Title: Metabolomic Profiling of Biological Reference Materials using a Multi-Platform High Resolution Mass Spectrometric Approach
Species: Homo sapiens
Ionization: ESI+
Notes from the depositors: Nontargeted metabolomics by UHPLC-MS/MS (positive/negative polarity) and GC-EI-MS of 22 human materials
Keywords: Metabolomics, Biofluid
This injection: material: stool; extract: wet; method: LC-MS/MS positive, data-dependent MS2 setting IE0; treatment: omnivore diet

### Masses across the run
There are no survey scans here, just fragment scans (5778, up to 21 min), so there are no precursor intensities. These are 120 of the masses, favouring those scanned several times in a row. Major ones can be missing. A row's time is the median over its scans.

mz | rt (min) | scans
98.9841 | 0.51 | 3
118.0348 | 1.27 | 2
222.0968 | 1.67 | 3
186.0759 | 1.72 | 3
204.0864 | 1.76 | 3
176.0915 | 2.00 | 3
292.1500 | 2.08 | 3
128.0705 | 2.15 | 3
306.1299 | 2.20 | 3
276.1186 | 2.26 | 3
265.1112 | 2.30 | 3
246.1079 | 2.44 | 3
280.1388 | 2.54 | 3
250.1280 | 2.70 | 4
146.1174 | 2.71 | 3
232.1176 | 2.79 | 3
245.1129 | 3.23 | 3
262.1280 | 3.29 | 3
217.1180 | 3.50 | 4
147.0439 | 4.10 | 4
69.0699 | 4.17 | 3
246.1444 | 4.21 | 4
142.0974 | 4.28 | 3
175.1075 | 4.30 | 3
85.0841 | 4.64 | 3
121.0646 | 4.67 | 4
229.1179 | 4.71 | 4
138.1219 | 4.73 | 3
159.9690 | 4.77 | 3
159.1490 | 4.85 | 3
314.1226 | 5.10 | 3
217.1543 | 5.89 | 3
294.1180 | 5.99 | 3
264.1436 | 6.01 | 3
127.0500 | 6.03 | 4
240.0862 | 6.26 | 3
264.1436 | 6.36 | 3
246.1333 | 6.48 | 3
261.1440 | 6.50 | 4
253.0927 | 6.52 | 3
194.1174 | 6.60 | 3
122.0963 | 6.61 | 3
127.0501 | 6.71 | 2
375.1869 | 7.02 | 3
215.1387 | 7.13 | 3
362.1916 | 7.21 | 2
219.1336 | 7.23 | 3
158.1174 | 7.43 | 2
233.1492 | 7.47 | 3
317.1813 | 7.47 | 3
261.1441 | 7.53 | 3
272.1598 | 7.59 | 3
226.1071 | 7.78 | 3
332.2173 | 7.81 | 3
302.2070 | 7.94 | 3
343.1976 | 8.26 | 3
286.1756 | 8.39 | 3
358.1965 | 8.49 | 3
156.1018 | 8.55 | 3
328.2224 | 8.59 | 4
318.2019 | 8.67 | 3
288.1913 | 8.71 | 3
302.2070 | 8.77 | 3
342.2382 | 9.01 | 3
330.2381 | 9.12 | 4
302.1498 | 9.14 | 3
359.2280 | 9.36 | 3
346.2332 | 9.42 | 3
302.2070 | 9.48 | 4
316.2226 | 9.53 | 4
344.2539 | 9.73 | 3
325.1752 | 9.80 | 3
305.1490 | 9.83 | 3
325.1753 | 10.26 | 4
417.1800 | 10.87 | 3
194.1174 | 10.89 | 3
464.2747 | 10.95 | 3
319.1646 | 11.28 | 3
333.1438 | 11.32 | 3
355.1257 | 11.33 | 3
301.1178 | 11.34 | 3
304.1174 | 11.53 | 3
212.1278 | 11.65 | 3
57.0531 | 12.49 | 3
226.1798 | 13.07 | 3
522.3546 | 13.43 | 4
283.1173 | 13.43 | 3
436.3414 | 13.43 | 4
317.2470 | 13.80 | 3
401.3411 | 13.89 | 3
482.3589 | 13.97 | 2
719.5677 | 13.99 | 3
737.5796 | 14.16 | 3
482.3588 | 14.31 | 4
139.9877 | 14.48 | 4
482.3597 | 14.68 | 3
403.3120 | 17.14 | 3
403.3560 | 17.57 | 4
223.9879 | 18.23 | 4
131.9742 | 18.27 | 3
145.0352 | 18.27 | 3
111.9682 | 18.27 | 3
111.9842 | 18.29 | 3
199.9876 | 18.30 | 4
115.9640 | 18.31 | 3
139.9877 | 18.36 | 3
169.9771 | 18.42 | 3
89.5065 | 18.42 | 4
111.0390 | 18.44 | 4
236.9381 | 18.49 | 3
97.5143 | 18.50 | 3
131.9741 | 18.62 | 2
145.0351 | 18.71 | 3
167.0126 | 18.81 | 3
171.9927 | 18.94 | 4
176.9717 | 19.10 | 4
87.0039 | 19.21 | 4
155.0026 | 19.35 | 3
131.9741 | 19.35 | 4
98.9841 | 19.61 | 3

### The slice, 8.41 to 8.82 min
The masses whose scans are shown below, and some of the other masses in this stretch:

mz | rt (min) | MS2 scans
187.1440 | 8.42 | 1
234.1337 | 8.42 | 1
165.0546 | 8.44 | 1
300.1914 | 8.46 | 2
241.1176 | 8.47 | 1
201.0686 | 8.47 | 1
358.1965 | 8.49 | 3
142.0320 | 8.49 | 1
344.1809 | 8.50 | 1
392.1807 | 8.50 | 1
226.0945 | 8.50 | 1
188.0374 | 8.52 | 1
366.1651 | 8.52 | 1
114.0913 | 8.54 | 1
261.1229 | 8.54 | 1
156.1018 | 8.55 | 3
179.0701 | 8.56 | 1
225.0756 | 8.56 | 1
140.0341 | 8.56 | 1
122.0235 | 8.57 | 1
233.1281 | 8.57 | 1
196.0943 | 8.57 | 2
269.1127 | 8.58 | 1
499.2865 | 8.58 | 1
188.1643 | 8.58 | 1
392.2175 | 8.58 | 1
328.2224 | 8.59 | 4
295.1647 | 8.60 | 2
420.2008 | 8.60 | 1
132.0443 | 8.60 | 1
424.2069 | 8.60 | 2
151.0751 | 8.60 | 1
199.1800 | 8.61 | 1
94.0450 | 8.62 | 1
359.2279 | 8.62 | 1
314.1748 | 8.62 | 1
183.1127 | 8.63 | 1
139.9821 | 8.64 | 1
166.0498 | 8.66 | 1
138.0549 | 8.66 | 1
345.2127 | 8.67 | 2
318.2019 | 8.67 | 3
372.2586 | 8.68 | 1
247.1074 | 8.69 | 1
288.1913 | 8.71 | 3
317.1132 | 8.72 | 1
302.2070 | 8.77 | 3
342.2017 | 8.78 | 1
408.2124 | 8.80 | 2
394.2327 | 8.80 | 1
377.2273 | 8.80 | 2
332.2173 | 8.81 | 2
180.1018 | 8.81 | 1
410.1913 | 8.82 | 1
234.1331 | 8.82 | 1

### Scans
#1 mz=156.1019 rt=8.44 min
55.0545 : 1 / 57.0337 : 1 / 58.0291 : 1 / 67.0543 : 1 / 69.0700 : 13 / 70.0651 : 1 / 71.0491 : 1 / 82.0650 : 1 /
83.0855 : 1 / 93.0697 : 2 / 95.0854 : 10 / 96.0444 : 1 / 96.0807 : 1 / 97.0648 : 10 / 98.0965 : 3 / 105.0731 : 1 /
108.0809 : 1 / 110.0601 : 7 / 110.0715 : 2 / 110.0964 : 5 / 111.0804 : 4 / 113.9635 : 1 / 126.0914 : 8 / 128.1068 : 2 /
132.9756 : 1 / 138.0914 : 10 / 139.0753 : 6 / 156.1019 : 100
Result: Ion formula C8H14NO2+; adduct and structure open. May be an in-source fragment.
Peak formulas, by exact mass: 55.0545 C4H7+; 57.0337 C3H5O+; 58.0291 C2H4NO+; 67.0543 C5H7+; 69.0700 C5H9+; 70.0651 C4H8N+; 71.0491 C4H7O+; 82.0650 C5H8N+; 83.0855 C6H11+; 93.0697 C7H9+; 95.0854 C7H11+; 96.0444 C5H6NO+; 96.0807 C6H10N+; 97.0648 C6H9O+; 98.0965 C6H12N+; 108.0809 C7H10N+; 110.0601 C6H8NO+; 110.0964 C7H12N+; 111.0804 C7H11O+; 126.0914 C7H12NO+; 128.1068 C7H14NO+; 138.0914 C8H12NO+; 139.0753 C8H11O2+; 156.1019 precursor

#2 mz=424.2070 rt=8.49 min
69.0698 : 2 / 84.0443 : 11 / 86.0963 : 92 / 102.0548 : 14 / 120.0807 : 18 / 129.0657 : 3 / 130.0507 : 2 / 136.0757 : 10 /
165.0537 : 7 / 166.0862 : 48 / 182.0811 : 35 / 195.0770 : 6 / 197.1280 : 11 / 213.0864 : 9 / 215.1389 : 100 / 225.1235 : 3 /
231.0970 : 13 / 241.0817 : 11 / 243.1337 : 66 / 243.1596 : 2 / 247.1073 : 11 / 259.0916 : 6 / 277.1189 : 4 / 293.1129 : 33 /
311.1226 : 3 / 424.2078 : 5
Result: Tentatively Ile-Glu-Tyr, CCC(C)C(N)C(=O)NC(CCC(=O)O)C(=O)NC(Cc1ccc(O)cc1)C(=O)O or a related isomer (C20H29N3O7, [M+H]+).
Peak formulas, by exact mass: 84.0443 C4H6NO+; 86.0963 C5H12N+; 102.0548 C4H8NO2+; 120.0807 C8H10N+; 136.0757 C8H10NO+; 165.0537 C9H9O3+; 166.0862 C9H12NO2+; 182.0811 C9H12NO3+; 195.0770 C9H11N2O3+; 197.1280 C10H17N2O2+; 213.0864 C9H13N2O4+; 215.1389 C10H19N2O3+; 231.0970 C9H15N2O5+; 241.0817 C10H13N2O5+; 243.1337 C11H19N2O4+; 247.1073 C13H15N2O3+; 259.0916 C10H15N2O6+; 277.1189 C14H17N2O4+; 293.1129 C14H17N2O5+; 424.2078 precursor

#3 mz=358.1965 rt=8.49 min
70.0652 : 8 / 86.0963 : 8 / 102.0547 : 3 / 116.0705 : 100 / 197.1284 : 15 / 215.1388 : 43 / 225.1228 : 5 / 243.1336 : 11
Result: Tentatively Glu-Ile-Pro, CCC(C)C(NC(=O)C(N)CCC(=O)O)C(=O)N1CCCC1C(=O)O or a related isomer (C16H27N3O6, [M+H]+). Class: Carboxylic acids and derivatives.
Candidates for C16H27N3O6 [M+H]+, with the chance of each: Glu-Ile-Pro, CCC(C)C(NC(=O)C(N)CCC(=O)O)C(=O)N1CCCC1C(=O)O 0.24; Glu-Leu-Pro, CC(C)CC(NC(=O)C(N)CCC(=O)O)C(=O)N1CCCC1C(=O)O 0.11; something else 0.65
Peak formulas, by exact mass: 70.0652 C4H8N+; 86.0963 C5H12N+; 116.0705 C5H10NO2+; 197.1284 C10H17N2O2+; 215.1388 C10H19N2O3+; 225.1228 C11H17N2O3+; 243.1336 C11H19N2O4+

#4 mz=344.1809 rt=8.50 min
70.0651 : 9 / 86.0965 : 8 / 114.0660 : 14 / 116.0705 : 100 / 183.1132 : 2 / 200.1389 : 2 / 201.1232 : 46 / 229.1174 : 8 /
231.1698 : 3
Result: Tentatively Asp-Ile-Pro, CCC(C)C(NC(=O)C(N)CC(=O)O)C(=O)N1CCCC1C(=O)O or a related isomer (C15H25N3O6, [M+H]+). Class: Carboxylic acids and derivatives.
Peak formulas, by exact mass: 70.0651 C4H8N+; 86.0965 C5H12N+; 114.0660 C4H8N3O+; 116.0705 C5H10NO2+; 201.1232 C9H17N2O3+; 229.1174 C10H17N2O4+

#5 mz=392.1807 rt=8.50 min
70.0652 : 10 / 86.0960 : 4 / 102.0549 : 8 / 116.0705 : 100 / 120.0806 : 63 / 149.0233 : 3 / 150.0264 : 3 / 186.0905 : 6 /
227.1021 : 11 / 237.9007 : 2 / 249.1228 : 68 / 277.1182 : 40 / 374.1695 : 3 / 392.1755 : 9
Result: Likely Phe-Glu-Pro, NC(Cc1ccccc1)C(=O)NC(CCC(=O)O)C(=O)N1CCCC1C(=O)O or a close isomer (C19H25N3O6, [M+H]+).
Peak formulas, by exact mass: 70.0652 C4H8N+; 102.0549 C4H8NO2+; 116.0705 C5H10NO2+; 120.0806 C8H10N+; 186.0905 C12H12NO+; 227.1021 C10H15N2O4+; 249.1228 C13H17N2O3+; 277.1182 C14H17N2O4+

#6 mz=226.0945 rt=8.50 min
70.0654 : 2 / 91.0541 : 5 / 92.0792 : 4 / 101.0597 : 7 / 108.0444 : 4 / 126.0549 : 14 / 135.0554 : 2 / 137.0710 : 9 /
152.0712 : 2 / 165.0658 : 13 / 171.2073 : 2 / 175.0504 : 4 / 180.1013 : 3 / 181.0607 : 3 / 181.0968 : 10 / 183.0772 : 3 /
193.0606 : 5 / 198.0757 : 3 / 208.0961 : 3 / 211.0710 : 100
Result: Small ions: 137.0710 C7H9N2O+, 101.0597 C5H9O2+, 91.0541 C7H7+. Formula: undetermined. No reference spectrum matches.

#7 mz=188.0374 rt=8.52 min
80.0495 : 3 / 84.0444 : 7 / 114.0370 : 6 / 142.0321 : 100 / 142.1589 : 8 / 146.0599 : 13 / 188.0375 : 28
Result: [M+H]+ of C7H9NO3S; best candidate, uncertain: O=C(O)C1CSC2CCC(=O)N21.
Candidates for C7H9NO3S [M+H]+, with the chance of each: O=C(O)C1CSC2CCC(=O)N21 0.56; something else 0.44
Peak formulas, by exact mass: 84.0444 C4H6NO+; 114.0370 C5H8NS+; 142.0321 C6H8NOS+; 188.0375 precursor

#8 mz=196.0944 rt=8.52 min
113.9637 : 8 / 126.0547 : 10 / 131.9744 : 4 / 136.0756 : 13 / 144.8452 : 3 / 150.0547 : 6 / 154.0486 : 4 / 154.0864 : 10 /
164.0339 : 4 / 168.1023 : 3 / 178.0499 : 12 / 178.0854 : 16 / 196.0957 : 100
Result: C10H14NO3+; most likely C10H13NO3 as [M+H]+. No structure assigned.
Peak formulas, by exact mass: 126.0547 C6H8NO2+; 136.0756 C8H10NO+; 150.0547 C8H8NO2+; 154.0864 C8H12NO2+; 168.1023 C9H14NO2+; 178.0854 C10H12NO2+; 196.0957 precursor

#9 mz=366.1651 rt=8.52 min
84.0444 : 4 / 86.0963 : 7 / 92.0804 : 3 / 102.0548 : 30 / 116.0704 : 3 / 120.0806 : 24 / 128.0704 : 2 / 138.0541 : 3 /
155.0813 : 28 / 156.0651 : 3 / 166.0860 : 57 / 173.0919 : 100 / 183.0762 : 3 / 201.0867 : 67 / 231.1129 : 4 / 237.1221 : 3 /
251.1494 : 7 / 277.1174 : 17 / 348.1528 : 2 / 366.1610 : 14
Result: Tentatively Glu-Ala-Phe, CC(NC(=O)C(N)CCC(=O)O)C(=O)NC(Cc1ccccc1)C(=O)O or a related isomer (C17H23N3O6, [M+H]+).
Candidates for C17H23N3O6 [M+H]+, with the chance of each: Glu-Ala-Phe, CC(NC(=O)C(N)CCC(=O)O)C(=O)NC(Cc1ccccc1)C(=O)O 0.19; Ala-Glu-Phe, CC(N)C(=O)NC(CCC(=O)O)C(=O)NC(Cc1ccccc1)C(=O)O 0.09; something else 0.72
Peak formulas, by exact mass: 84.0444 C4H6NO+; 86.0963 C5H12N+; 102.0548 C4H8NO2+; 120.0806 C8H10N+; 155.0813 C7H11N2O2+; 166.0860 C9H12NO2+; 173.0919 C7H13N2O3+; 201.0867 C8H13N2O4+; 231.1129 C13H15N2O2+; 277.1174 C14H17N2O4+

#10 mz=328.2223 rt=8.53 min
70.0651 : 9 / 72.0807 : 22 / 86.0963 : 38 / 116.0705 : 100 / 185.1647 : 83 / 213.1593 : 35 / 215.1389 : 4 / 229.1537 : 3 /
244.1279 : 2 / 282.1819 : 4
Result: C16H30N3O4+; most likely C16H29N3O4 as [M+H]+. No structure assigned. Class: Carboxylic acids and derivatives.
Candidates for C16H29N3O4 [M+H]+, with the chance of each: Ile-Val-Pro, CCC(C)C(N)C(=O)NC(C(=O)N1CCCC1C(=O)O)C(C)C 0.10; Val-Ile-Pro, CCC(C)C(NC(=O)C(N)C(C)C)C(=O)N1CCCC1C(=O)O 0.08; Leu-Val-Pro, CC(C)CC(N)C(=O)NC(C(=O)N1CCCC1C(=O)O)C(C)C 0.06; Val-Leu-Pro, CC(C)CC(NC(=O)C(N)C(C)C)C(=O)N1CCCC1C(=O)O 0.04; something else 0.72
Peak formulas, by exact mass: 70.0651 C4H8N+; 72.0807 C4H10N+; 86.0963 C5H12N+; 116.0705 C5H10NO2+; 185.1647 C10H21N2O+; 213.1593 C11H21N2O2+; 215.1389 C10H19N2O3+

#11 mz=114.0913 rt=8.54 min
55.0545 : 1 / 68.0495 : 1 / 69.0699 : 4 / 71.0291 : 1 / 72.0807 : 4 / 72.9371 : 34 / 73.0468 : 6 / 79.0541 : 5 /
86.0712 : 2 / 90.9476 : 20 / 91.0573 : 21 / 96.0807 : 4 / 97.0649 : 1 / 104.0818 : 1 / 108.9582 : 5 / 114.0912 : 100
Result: C6H12NO+; most likely C6H11NO as [M+H]+. No structure assigned.

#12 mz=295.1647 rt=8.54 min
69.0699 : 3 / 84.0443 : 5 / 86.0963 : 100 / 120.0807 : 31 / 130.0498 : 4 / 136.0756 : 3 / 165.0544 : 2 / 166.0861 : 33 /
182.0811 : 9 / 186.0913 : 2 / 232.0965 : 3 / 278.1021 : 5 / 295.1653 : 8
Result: Tentatively H-Leu-Tyr-OH, CC(C)CC(N)C(=O)NC(Cc1ccc(O)cc1)C(=O)O or a related isomer (C15H22N2O4, [M+H]+). Class: Carboxylic acids and derivatives.
Peak formulas, by exact mass: 84.0443 C4H6NO+; 86.0963 C5H12N+; 120.0807 C8H10N+; 166.0861 C9H12NO2+; 182.0811 C9H12NO3+; 295.1653 precursor

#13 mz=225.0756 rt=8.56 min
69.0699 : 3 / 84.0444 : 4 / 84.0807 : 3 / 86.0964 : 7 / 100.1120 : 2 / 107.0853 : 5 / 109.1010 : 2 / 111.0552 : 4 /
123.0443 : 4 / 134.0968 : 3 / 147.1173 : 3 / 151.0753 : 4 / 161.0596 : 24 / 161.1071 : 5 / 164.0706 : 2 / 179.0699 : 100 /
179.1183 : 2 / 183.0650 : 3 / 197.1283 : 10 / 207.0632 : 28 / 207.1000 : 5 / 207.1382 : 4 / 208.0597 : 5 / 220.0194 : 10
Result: C11H13O5+; most likely C11H12O5 as [M+H]+. No structure assigned. This scan alone may not settle the call.
Peak formulas, by exact mass: 107.0853 C8H11+; 123.0443 C7H7O2+; 151.0753 C9H11O2+; 161.0596 C10H9O2+; 179.0699 C10H11O3+

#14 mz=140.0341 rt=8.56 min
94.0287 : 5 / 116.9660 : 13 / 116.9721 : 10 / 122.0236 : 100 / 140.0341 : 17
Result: C6H6NO3+; most likely C6H5NO3 as [M+H]+. No structure assigned.
Candidates for C6H5NO3 [M+H]+, with the chance of each: 2-hydroxy-2H-pyridine-5-carboxylic acid, O=C(O)C1=C=NC(O)C=C1 0.05; 5-formyl-1H-pyrrole-2-carboxylic acid, O=Cc1ccc(C(=O)O)[nH]1 0.05; something else 0.90
Peak formulas, by exact mass: 94.0287 C5H4NO+; 122.0236 C6H4NO2+; 140.0341 precursor

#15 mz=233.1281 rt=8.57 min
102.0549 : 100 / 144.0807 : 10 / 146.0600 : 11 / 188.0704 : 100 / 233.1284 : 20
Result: [M+H]+ of C13H16N2O2, probably 2-(dimethylamino)-3-(1H-indol-3-yl)propanoic acid, CN(C)C(Cc1c[nH]c2ccccc12)C(=O)O. Class: Indoles and derivatives.
Candidates for C13H16N2O2 [M+H]+, with the chance of each: 2-(dimethylamino)-3-(1H-indol-3-yl)propanoic acid, CN(C)C(Cc1c[nH]c2ccccc12)C(=O)O 0.78; something else 0.22
Peak formulas, by exact mass: 102.0549 C4H8NO2+ from *C(C(=O)O)N(C)C; 144.0807 C10H10N+; 146.0600 C9H8NO+; 188.0704 C11H10NO2+; 233.1284 precursor

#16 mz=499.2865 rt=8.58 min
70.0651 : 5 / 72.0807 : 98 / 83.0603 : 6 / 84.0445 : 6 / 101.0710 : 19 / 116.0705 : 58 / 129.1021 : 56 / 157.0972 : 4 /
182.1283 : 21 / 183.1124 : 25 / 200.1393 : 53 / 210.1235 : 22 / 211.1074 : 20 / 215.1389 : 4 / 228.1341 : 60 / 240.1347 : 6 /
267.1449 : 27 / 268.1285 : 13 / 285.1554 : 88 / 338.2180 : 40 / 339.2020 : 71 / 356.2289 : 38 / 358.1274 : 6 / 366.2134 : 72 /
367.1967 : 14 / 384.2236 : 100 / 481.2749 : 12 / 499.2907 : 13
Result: C22H39N6O7+; most likely C22H38N6O7 as [M+H]+. No structure assigned.
Candidates for C22H38N6O7 [M+H]+, with the chance of each: CC(C)C(NC(=O)C(N)CCC(N)=O)C(=O)NCC(=O)NC(C(=O)N1CCCC1C(=O)O)C(C)C (in silico) 0.12; something else 0.88
Peak formulas, by exact mass: 70.0651 C4H8N+; 72.0807 C4H10N+; 83.0603 C4H7N2+; 84.0445 C4H6NO+; 101.0710 C4H9N2O+; 116.0705 C5H10NO2+; 129.1021 C6H13N2O+; 157.0972 C7H13N2O2+; 182.1283 C9H16N3O+; 183.1124 C9H15N2O2+; 200.1393 C9H18N3O2+; 210.1235 C10H16N3O2+; 211.1074 C10H15N2O3+; 228.1341 C10H18N3O3+; 240.1347 C11H18N3O3+; 267.1449 C12H19N4O3+; 268.1285 C12H18N3O4+; 285.1554 C12H21N4O4+; 339.2020 C16H27N4O4+; 356.2289 C16H30N5O4+; 366.2134 C17H28N5O4+; 367.1967 C17H27N4O5+; 384.2236 C17H30N5O5+; 481.2749 C22H37N6O6+; 499.2907 precursor

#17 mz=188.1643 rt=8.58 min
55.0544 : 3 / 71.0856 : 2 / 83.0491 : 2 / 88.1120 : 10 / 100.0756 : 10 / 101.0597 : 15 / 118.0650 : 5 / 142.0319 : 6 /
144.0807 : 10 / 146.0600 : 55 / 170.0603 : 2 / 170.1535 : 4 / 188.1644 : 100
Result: C10H22NO2+; most likely C10H21NO2 as [M+H]+. No structure assigned.

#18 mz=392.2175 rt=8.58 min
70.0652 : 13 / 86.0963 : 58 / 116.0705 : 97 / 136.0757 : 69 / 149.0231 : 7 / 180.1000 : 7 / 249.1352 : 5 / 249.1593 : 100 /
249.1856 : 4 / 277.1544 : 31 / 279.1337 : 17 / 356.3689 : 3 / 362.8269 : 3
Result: C20H30N3O5+; most likely C20H29N3O5 as [M+H]+. No structure assigned. Class: Carboxylic acids and derivatives.
Candidates for C20H29N3O5 [M+H]+, with the chance of each: Leu-Tyr-Pro, CC(C)CC(N)C(=O)NC(Cc1ccc(O)cc1)C(=O)N1CCCC1C(=O)O 0.20; Ile-Tyr-Pro, CCC(C)C(N)C(=O)NC(Cc1ccc(O)cc1)C(=O)N1CCCC1C(=O)O 0.11; something else 0.69
Peak formulas, by exact mass: 70.0652 C4H8N+; 86.0963 C5H12N+; 116.0705 C5H10NO2+; 136.0757 C8H10NO+; 149.0231 C8H5O3+; 249.1593 C14H21N2O2+; 277.1544 C15H21N2O3+; 279.1337 C14H19N2O4+

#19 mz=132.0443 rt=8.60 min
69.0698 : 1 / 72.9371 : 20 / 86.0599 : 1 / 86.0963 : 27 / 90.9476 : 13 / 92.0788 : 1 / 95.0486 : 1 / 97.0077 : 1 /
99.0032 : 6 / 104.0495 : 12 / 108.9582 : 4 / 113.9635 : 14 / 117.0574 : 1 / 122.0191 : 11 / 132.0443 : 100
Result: Best ion formula, uncertain: C8H6NO+. The call may need more than this one scan.

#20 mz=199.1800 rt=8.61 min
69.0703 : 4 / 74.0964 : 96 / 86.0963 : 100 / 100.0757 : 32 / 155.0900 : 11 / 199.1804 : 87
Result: Ion formula C11H23N2O+; adduct and structure open. This scan alone may not settle the call.
Peak formulas, by exact mass: 69.0703 C5H9+; 74.0964 C4H12N+; 86.0963 C5H12N+; 100.0757 C5H10NO+; 199.1804 precursor

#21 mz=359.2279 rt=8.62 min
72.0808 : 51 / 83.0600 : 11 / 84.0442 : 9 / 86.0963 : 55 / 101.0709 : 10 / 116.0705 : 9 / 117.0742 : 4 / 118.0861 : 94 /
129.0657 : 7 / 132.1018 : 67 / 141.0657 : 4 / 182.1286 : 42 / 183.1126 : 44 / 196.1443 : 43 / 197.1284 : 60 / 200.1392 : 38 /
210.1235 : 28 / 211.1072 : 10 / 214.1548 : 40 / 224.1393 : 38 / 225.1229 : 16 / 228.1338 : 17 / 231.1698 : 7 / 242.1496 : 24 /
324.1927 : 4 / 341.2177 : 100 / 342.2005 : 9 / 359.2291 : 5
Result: Tentatively Gln-Val-Leu, CC(C)CC(NC(=O)C(NC(=O)C(N)CCC(N)=O)C(C)C)C(=O)O or a related isomer (C16H30N4O5, [M+H]+).
Candidates for C16H30N4O5 [M+H]+, with the chance of each: Gln-Val-Leu, CC(C)CC(NC(=O)C(NC(=O)C(N)CCC(N)=O)C(C)C)C(=O)O 0.33; Gln-Val-Ile, CCC(C)C(NC(=O)C(NC(=O)C(N)CCC(N)=O)C(C)C)C(=O)O 0.12; something else 0.55
Peak formulas, by exact mass: 72.0808 C4H10N+; 83.0600 C4H7N2+; 84.0442 C4H6NO+; 86.0963 C5H12N+; 101.0709 C4H9N2O+; 116.0705 C5H10NO2+; 118.0861 C5H12NO2+; 129.0657 C5H9N2O2+; 132.1018 C6H14NO2+; 141.0657 C6H9N2O2+; 182.1286 C9H16N3O+; 183.1126 C9H15N2O2+; 196.1443 C10H18N3O+; 197.1284 C10H17N2O2+; 200.1392 C9H18N3O2+; 210.1235 C10H16N3O2+; 211.1072 C10H15N2O3+; 214.1548 C10H20N3O2+; 224.1393 C11H18N3O2+; 225.1229 C11H17N2O3+; 228.1338 C10H18N3O3+; 231.1698 C11H23N2O3+; 242.1496 C11H20N3O3+; 341.2177 C16H29N4O4+; 359.2291 precursor

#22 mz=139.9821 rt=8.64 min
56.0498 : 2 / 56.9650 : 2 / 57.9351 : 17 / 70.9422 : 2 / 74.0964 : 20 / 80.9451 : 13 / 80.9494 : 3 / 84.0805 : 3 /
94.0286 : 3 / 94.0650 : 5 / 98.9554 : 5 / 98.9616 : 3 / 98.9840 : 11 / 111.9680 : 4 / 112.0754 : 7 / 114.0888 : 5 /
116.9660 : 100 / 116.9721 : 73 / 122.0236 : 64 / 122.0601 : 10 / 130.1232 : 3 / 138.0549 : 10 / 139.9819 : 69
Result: Reads as inorganic or metal-containing ion.

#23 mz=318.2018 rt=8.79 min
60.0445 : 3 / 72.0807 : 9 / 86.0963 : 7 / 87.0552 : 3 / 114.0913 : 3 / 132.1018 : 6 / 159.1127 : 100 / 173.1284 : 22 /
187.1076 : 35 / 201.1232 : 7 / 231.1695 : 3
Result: C14H28N3O5+; most likely C14H27N3O5 as [M+H]+. No structure assigned. Class: Carboxylic acids and derivatives.
Candidates for C14H27N3O5 [M+H]+, with the chance of each: Ser-Val-Leu, CC(C)CC(NC(=O)C(NC(=O)C(N)CO)C(C)C)C(=O)O 0.25; Ser-Val-Ile, CCC(C)C(NC(=O)C(NC(=O)C(N)CO)C(C)C)C(=O)O 0.12; something else 0.63
Peak formulas, by exact mass: 72.0807 C4H10N+; 86.0963 C5H12N+; 132.1018 C6H14NO2+; 159.1127 C7H15N2O2+; 173.1284 C8H17N2O2+; 187.1076 C8H15N2O3+; 201.1232 C9H17N2O3+

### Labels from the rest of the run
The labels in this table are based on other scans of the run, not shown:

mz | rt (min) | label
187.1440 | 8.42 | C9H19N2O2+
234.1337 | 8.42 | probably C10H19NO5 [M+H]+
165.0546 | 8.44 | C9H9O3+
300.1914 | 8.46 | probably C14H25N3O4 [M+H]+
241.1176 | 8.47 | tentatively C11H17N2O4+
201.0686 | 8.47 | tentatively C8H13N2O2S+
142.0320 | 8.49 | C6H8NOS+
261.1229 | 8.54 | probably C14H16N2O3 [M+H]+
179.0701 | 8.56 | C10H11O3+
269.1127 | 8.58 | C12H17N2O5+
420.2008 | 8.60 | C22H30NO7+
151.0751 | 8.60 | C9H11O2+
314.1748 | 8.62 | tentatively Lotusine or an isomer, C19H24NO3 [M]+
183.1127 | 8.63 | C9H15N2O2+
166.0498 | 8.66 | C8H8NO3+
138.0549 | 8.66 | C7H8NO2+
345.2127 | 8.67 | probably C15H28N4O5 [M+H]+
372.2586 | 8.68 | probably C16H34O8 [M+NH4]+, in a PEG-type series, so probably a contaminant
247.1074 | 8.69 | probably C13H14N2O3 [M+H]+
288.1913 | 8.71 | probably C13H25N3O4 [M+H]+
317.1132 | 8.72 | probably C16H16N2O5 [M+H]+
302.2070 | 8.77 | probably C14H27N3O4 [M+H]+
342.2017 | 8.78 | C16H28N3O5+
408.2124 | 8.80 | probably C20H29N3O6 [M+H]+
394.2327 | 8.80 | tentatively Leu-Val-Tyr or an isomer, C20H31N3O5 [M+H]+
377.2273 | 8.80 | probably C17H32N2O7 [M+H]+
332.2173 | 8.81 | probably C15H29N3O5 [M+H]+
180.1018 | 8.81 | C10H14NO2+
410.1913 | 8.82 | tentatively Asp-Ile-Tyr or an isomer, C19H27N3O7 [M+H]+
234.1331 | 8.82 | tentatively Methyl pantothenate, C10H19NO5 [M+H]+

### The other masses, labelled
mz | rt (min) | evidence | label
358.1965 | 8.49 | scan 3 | tentatively Glu-Ile-Pro or an isomer, C16H27N3O6 [M+H]+
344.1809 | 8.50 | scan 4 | tentatively Asp-Ile-Pro or an isomer, C15H25N3O6 [M+H]+
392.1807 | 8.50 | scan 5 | likely Phe-Glu-Pro or an isomer, C19H25N3O6 [M+H]+
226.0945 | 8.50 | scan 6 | unassigned
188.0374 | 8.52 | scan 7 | tentatively O=C(O)C1CSC2CCC(=O)N21, C7H9NO3S [M+H]+
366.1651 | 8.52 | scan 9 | tentatively Glu-Ala-Phe or an isomer, C17H23N3O6 [M+H]+
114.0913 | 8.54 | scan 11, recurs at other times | probably C6H11NO [M+H]+ (perhaps background, or a peak's tail)
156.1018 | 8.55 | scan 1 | C8H14NO2+
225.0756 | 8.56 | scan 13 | probably C11H12O5 [M+H]+
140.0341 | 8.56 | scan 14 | probably C6H5NO3 [M+H]+
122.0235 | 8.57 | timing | probably [M+H-H2O]+ of the molecule that gives 140.0341 (C6H5NO3)
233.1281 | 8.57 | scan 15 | likely 2-(dimethylamino)-3-(1H-indol-3-yl)propanoic acid, C13H16N2O2 [M+H]+
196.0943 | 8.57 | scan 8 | probably C10H13NO3 [M+H]+
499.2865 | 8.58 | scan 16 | probably C22H38N6O7 [M+H]+
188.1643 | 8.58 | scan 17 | probably C10H21NO2 [M+H]+
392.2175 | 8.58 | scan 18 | probably C20H29N3O5 [M+H]+
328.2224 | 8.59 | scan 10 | probably C16H29N3O4 [M+H]+
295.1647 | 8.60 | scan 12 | tentatively H-Leu-Tyr-OH or an isomer, C15H22N2O4 [M+H]+
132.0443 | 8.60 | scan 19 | tentatively C8H6NO+
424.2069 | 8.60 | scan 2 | tentatively Ile-Glu-Tyr or an isomer, C20H29N3O7 [M+H]+
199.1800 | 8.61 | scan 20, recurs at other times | probably C11H23N2O+ (perhaps background, or a peak's tail)
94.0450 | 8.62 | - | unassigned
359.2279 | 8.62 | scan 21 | tentatively Gln-Val-Leu or an isomer, C16H30N4O5 [M+H]+
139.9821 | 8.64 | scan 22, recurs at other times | probably an inorganic or metal-containing ion (perhaps background, or a peak's tail)
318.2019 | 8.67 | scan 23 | probably C14H27N3O5 [M+H]+

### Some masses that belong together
- At 8.56 min, 2 masses probably come from one molecule, C6H5NO3: 140.0341 [M+H]+ and 122.0235 [M+H-H2O]+.